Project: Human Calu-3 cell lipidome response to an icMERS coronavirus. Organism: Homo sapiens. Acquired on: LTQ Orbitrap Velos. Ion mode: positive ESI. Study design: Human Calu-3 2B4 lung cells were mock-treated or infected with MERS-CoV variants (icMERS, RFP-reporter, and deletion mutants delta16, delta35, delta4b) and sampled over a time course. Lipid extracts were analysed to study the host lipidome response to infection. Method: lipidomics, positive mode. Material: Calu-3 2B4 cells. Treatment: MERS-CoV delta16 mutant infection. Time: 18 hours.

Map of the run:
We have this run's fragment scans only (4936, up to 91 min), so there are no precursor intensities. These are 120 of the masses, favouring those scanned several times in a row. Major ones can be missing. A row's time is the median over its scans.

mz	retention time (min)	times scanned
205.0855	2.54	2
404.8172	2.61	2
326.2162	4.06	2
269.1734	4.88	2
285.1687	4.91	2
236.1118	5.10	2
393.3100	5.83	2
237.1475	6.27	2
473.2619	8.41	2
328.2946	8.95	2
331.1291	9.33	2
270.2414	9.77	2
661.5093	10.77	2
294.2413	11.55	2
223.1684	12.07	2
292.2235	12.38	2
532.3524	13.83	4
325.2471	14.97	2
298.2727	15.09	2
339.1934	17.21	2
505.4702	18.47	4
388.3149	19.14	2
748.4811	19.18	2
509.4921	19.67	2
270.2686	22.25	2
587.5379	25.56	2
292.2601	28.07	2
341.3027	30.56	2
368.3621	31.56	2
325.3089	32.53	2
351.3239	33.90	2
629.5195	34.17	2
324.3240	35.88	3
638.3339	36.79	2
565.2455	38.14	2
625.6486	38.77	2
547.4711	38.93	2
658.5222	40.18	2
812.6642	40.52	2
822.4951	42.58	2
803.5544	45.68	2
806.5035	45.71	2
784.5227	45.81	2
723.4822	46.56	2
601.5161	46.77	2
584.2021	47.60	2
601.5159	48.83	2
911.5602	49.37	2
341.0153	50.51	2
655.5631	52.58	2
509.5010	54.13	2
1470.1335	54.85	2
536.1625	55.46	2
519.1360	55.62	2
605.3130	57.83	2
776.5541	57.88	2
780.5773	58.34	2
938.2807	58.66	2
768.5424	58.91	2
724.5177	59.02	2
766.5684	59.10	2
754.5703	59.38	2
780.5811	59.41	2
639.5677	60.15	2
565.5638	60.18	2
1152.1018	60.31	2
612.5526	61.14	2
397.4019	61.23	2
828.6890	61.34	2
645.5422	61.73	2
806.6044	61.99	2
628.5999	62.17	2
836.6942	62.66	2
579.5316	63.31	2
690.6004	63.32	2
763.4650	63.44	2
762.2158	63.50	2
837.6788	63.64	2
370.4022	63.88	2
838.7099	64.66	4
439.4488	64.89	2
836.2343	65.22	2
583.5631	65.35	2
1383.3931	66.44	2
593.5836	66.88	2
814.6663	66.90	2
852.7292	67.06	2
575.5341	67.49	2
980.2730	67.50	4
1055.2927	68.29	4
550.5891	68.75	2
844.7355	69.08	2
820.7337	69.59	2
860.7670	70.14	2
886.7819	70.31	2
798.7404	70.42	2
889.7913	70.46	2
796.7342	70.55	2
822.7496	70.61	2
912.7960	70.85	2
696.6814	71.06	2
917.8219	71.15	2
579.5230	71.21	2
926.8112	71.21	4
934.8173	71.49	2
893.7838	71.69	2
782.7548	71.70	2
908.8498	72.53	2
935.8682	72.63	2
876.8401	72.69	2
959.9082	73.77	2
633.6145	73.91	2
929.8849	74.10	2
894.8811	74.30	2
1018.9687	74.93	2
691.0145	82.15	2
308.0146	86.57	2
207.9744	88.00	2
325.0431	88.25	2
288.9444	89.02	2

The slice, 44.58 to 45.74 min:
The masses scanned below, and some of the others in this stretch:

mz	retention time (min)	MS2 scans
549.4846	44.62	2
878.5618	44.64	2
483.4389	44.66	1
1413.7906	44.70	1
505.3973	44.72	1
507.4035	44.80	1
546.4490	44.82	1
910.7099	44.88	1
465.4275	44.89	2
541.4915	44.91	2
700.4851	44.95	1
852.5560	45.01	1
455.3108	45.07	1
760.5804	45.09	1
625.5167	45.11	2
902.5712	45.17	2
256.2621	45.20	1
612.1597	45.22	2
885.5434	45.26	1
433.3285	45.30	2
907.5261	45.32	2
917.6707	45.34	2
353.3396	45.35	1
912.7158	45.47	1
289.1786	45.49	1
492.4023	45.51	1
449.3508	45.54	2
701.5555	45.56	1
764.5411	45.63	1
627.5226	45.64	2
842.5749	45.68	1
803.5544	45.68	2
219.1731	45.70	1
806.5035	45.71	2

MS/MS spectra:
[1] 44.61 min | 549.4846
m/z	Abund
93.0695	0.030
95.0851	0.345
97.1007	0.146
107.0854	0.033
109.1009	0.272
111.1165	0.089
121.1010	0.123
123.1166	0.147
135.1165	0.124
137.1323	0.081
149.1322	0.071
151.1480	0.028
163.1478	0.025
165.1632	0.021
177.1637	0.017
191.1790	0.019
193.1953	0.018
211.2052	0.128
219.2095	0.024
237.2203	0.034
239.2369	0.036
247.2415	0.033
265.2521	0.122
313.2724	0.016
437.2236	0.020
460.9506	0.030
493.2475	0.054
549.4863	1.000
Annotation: Ion C35H65O4+, likely [M+H-H2O]+ of C35H66O5; structure open.
Peaks: 93.0695 = C7H9+; 95.0851 = C7H11+; 97.1007 = C7H13+; 107.0854 = C8H11+; 109.1009 = C8H13+; 111.1165 = C8H15+; 121.1010 = C9H13+; 123.1166 = C9H15+; 135.1165 = C10H15+; 137.1323 = C10H17+; 149.1322 = C11H17+; 151.1480 = C11H19+; 163.1478 = C12H19+; 165.1632 = C12H21+; 177.1637 = C13H21+; 191.1790 = C14H23+; 193.1953 = C14H25+; 211.2052 = C14H27O+; 219.2095 = C16H27+; 237.2203 = C16H29O+; 239.2369 = C16H31O+; 247.2415 = C18H31+; 265.2521 = C18H33O+; 313.2724 = C19H37O3+; 549.4863 = precursor

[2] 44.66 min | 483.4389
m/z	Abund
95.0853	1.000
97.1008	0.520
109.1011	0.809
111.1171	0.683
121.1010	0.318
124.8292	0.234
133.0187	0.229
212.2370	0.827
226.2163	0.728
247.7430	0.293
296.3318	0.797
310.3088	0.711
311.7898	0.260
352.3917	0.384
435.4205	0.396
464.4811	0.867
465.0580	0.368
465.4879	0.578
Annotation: Best ion formula, uncertain: C30H59O4+. A better scan would help confirm this.

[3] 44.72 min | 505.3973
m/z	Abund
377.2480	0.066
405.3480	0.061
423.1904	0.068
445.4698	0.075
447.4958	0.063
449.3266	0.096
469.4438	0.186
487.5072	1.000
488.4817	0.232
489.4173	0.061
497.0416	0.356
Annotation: Best ion formula, uncertain: C30H53N2O4+. A better scan would help confirm this.

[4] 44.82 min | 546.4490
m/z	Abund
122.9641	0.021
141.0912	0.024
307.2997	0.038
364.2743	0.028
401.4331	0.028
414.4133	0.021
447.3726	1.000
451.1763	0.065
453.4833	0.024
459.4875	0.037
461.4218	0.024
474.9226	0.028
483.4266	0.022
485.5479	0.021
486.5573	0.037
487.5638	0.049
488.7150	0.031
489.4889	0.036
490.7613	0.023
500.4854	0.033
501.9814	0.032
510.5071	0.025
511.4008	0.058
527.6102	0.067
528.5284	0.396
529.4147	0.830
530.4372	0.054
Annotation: Best ion formula, uncertain: C34H60NO4+. A better scan would help confirm this.

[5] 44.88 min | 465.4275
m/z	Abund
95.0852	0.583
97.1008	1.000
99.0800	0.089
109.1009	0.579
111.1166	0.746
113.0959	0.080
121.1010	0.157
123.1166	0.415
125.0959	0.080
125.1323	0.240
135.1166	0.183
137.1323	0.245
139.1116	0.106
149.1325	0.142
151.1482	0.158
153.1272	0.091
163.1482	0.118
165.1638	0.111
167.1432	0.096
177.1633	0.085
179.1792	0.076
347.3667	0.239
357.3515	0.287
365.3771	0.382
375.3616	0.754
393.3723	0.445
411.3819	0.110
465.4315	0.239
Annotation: Best ion formula, uncertain: C30H57O3+.
Peaks: 95.0852 = C7H11+; 97.1008 = C7H13+; 99.0800 = C6H11O+; 109.1009 = C8H13+; 111.1166 = C8H15+; 113.0959 = C7H13O+; 121.1010 = C9H13+; 123.1166 = C9H15+; 125.0959 = C8H13O+; 125.1323 = C9H17+; 135.1166 = C10H15+; 137.1323 = C10H17+; 139.1116 = C9H15O+; 149.1325 = C11H17+; 151.1482 = C11H19+; 153.1272 = C10H17O+; 163.1482 = C12H19+; 165.1638 = C12H21+; 167.1432 = C11H19O+; 177.1633 = C13H21+; 179.1792 = C13H23+; 347.3667 = C25H47+; 365.3771 = C25H49O+; 375.3616 = C26H47O+ (loss of C4H10O2); 393.3723 = C26H49O2+ (loss of C4H8O); 411.3819 = C26H51O3+ (loss of C4H6); 465.4315 = precursor

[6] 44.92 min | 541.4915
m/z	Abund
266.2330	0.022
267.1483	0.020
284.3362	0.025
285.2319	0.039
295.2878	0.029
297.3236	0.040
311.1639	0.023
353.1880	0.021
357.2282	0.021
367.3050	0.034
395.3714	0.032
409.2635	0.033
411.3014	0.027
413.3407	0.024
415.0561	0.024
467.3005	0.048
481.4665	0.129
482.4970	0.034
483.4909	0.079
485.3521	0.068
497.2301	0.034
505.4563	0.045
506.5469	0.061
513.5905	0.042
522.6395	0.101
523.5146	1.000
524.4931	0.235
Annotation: Best ion formula, uncertain: C32H65N2O4+. A better scan would help confirm this.

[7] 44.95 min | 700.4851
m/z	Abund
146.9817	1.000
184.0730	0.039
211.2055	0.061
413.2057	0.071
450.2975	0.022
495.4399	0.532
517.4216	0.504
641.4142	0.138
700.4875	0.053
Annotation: PC 28:0, C36H72NO8P, [M+Na]+ (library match).
Peaks: 146.9817 = C2H5NaO4P+; 211.2055 = C14H27O+; 413.2057 = C19H35NaO6P+; 450.2975 = C22H45NO6P+; 517.4216 = C31H58NaO4+; 700.4875 = precursor

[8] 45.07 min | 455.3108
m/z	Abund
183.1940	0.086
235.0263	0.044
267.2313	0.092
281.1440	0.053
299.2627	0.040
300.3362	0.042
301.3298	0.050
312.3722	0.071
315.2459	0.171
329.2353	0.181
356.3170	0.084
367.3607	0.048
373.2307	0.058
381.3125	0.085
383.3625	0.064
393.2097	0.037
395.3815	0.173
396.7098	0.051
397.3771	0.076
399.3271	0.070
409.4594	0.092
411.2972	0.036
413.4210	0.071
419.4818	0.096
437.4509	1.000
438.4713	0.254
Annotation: Best ion formula, uncertain: C27H44NaO4+. This ion alone may not settle the call.

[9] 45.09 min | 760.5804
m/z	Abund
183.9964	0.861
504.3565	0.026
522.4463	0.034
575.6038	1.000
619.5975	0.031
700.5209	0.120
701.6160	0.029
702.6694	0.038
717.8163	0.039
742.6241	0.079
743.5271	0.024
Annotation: Best ion formula, uncertain: C42H83NO8P+. A better scan would help confirm this.

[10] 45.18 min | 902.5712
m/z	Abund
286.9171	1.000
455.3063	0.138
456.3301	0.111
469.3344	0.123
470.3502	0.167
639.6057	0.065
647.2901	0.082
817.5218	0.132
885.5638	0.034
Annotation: Best ion formula, uncertain: C47H85NO13P+. This ion alone may not settle the call. Some main peaks are unassigned, so the spectrum may be mixed.

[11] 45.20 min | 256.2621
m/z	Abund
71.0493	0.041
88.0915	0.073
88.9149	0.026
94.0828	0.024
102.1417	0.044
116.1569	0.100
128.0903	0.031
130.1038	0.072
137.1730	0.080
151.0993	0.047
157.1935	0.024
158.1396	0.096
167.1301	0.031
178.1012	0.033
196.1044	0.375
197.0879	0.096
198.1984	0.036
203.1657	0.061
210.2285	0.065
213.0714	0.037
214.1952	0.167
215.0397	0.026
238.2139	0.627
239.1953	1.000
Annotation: Best ion formula, uncertain: C16H34NO+. Some main peaks are unassigned, so the spectrum may be mixed.

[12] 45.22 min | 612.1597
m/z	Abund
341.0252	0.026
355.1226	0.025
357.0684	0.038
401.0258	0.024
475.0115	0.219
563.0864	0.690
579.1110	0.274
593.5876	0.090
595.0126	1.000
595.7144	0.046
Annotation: Reads as siloxane background ion. A better scan would help confirm this.

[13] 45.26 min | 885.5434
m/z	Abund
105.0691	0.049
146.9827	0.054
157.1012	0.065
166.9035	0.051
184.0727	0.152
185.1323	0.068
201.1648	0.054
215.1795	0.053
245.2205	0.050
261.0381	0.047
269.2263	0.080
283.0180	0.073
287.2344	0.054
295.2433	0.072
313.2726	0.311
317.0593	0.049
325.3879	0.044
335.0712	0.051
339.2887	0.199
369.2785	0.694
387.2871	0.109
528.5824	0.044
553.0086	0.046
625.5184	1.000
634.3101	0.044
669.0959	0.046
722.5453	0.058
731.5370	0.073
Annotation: Ion C47H82O13P+, likely [M+H]+ of C47H81O13P; structure open.
Peaks: 105.0691 = C8H9+; 157.1012 = C12H13+; 185.1323 = C14H17+; 215.1795 = C16H23+; 261.0381 = C13H9O6+; 269.2263 = C20H29+; 313.2726 = C19H37O3+; 339.2887 = C21H39O3+; 369.2785 = C25H37O2+; 731.5370 = C44H76O6P+

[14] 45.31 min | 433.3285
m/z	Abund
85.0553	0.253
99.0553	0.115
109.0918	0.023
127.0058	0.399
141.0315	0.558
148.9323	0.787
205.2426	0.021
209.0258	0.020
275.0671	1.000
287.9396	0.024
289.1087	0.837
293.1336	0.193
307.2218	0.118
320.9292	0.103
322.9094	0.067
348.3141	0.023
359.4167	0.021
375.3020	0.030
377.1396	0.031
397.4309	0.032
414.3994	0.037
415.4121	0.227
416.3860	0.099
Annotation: Best ion formula, uncertain: C27H45O4+. A better scan would help confirm this. Some main peaks are unassigned, so the spectrum may be mixed.

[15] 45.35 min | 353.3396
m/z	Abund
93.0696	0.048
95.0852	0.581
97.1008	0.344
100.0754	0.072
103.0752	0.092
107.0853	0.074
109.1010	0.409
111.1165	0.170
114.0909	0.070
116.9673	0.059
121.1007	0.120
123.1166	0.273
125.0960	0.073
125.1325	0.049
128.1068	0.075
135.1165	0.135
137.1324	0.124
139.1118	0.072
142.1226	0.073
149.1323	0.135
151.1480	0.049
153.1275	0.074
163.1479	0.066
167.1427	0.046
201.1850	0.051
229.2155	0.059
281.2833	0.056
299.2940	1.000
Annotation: Best ion formula, uncertain: C23H45O2+.
Peaks: 93.0696 = C7H9+; 95.0852 = C7H11+; 97.1008 = C7H13+; 103.0752 = C5H11O2+; 107.0853 = C8H11+; 109.1010 = C8H13+; 111.1165 = C8H15+; 121.1007 = C9H13+; 123.1166 = C9H15+; 125.0960 = C8H13O+; 125.1325 = C9H17+; 135.1165 = C10H15+; 137.1324 = C10H17+; 139.1118 = C9H15O+; 149.1323 = C11H17+; 151.1480 = C11H19+; 153.1275 = C10H17O+; 163.1479 = C12H19+; 167.1427 = C11H19O+; 201.1850 = C12H25O2+; 229.2155 = C14H29O2+; 281.2833 = C19H37O+ (loss of C4H8O); 299.2940 = C19H39O2+ (loss of C4H6)

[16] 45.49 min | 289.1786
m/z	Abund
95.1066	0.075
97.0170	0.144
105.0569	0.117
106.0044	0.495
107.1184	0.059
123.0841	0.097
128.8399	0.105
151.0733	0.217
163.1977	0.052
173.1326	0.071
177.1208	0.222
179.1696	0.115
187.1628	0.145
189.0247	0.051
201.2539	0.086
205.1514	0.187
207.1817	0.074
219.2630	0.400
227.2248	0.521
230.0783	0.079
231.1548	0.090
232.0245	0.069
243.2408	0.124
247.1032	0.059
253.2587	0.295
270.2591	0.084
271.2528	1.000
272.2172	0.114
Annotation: Best ion formula, uncertain: C18H25O3+. A better scan would help confirm this. Some main peaks are unassigned, so the spectrum may be mixed.

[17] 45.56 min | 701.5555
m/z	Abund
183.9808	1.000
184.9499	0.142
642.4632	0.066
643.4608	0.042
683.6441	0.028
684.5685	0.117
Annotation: The ion is C39H78N2O6P+. A better scan would help confirm this.

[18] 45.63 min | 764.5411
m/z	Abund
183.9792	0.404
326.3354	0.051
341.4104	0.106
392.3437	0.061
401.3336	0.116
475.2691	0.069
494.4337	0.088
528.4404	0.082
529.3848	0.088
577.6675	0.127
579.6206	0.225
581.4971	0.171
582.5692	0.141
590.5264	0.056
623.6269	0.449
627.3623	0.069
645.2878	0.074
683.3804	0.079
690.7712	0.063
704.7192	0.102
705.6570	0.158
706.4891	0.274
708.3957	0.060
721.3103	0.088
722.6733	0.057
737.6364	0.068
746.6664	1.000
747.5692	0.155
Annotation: Best ion formula, uncertain: C40H79NO10P+. Some main peaks are unassigned, so the spectrum may be mixed.

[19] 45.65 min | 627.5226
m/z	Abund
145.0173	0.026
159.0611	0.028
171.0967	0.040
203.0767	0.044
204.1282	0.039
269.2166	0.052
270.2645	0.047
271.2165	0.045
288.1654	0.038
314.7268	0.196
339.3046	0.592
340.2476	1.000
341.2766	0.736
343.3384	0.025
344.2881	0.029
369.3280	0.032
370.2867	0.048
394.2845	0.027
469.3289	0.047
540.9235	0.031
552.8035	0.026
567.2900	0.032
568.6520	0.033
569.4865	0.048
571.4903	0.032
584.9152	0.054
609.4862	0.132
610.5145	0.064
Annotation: Best ion formula, uncertain: C41H69O4+. What was isolated is the M+2 isotope of that ion.

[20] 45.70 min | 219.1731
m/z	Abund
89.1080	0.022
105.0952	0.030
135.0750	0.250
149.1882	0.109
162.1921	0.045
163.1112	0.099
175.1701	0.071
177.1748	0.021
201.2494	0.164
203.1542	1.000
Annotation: Best ion formula, uncertain: C15H23O+. Some main peaks are unassigned, so the spectrum may be mixed.

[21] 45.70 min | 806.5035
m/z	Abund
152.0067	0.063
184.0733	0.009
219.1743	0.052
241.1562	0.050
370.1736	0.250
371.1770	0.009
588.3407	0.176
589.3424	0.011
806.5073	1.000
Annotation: [M+Na]+ of C48H69N3O6; a weak lead is CC(C)Cc1cc(Cn2c(=O)n(Cc3cc(CC(C)C)c(O)c(C(C)(C)C)c3)c(=O)n(Cc3cc(CC(C)C)c(O)c(C(C)(C)C)c3)c2=O)cc(C(C)(C)C)c1O or something close to it.
Peaks: 152.0067 = C3H3N3NaO3+; 219.1743 = C15H23O+; 241.1562 = C15H22NaO+; 370.1736 = C18H25N3NaO4+; 806.5073 = precursor

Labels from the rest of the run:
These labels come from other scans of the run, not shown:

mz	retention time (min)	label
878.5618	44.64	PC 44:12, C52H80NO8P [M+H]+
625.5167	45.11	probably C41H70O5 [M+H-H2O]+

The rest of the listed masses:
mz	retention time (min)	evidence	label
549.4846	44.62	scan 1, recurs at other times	probably C35H66O5 [M+H-H2O]+ (perhaps background, or a peak's tail)
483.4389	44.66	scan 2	tentatively C30H59O4+
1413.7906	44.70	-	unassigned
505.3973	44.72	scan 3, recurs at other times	tentatively C30H53N2O4+ (perhaps background, or a peak's tail)
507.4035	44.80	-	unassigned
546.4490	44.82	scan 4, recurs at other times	tentatively C34H60NO4+ (perhaps background, or a peak's tail)
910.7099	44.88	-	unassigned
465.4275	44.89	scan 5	tentatively C30H57O3+
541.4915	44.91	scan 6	tentatively C32H65N2O4+
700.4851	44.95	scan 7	putatively PC 28:0, C36H72NO8P [M+Na]+
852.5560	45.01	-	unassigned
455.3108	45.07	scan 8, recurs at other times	tentatively C27H44NaO4+ (perhaps background, or a peak's tail)
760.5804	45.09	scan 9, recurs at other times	tentatively C42H83NO8P+ (perhaps background, or a peak's tail)
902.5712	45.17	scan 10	tentatively C47H85NO13P+ (the spectrum may be mixed)
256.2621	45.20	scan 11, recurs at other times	tentatively C16H34NO+ (the spectrum may be mixed) (perhaps background, or a peak's tail)
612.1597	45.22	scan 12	probably a siloxane background ion
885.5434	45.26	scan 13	probably C47H81O13P [M+H]+
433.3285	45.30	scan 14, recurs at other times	tentatively C27H45O4+ (the spectrum may be mixed) (perhaps background, or a peak's tail)
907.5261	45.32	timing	probably [M+Na]+ of the molecule that gives 885.5434 (C47H81O13P)
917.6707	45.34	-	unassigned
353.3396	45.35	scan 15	tentatively C23H45O2+
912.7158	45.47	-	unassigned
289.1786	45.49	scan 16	tentatively C18H25O3+ (the spectrum may be mixed)
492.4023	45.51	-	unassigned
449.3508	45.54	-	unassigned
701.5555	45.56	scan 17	probably C39H78N2O6P+
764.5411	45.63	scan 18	tentatively C40H79NO10P+ (the spectrum may be mixed)
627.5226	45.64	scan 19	perhaps an isotope peak of C41H69O4+
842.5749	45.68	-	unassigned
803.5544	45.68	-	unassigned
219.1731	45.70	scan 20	tentatively C15H23O+ (the spectrum may be mixed)
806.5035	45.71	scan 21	tentatively CC(C)Cc1cc(Cn2c(=O)n(Cc3cc(CC(C)C)c(O)c(C(C)(C)C)c3)c(=O)n(Cc3cc(CC(C)C)c(O)c(C(C)(C)C)c3)c2=O)cc(C(C)(C)C)c1O or an isomer, C48H69N3O6 [M+Na]+, usually a lab contaminant

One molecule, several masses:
- At 45.26 min, 2 masses probably come from one molecule, C47H81O13P: 885.5434 [M+H]+ and 907.5261 [M+Na]+.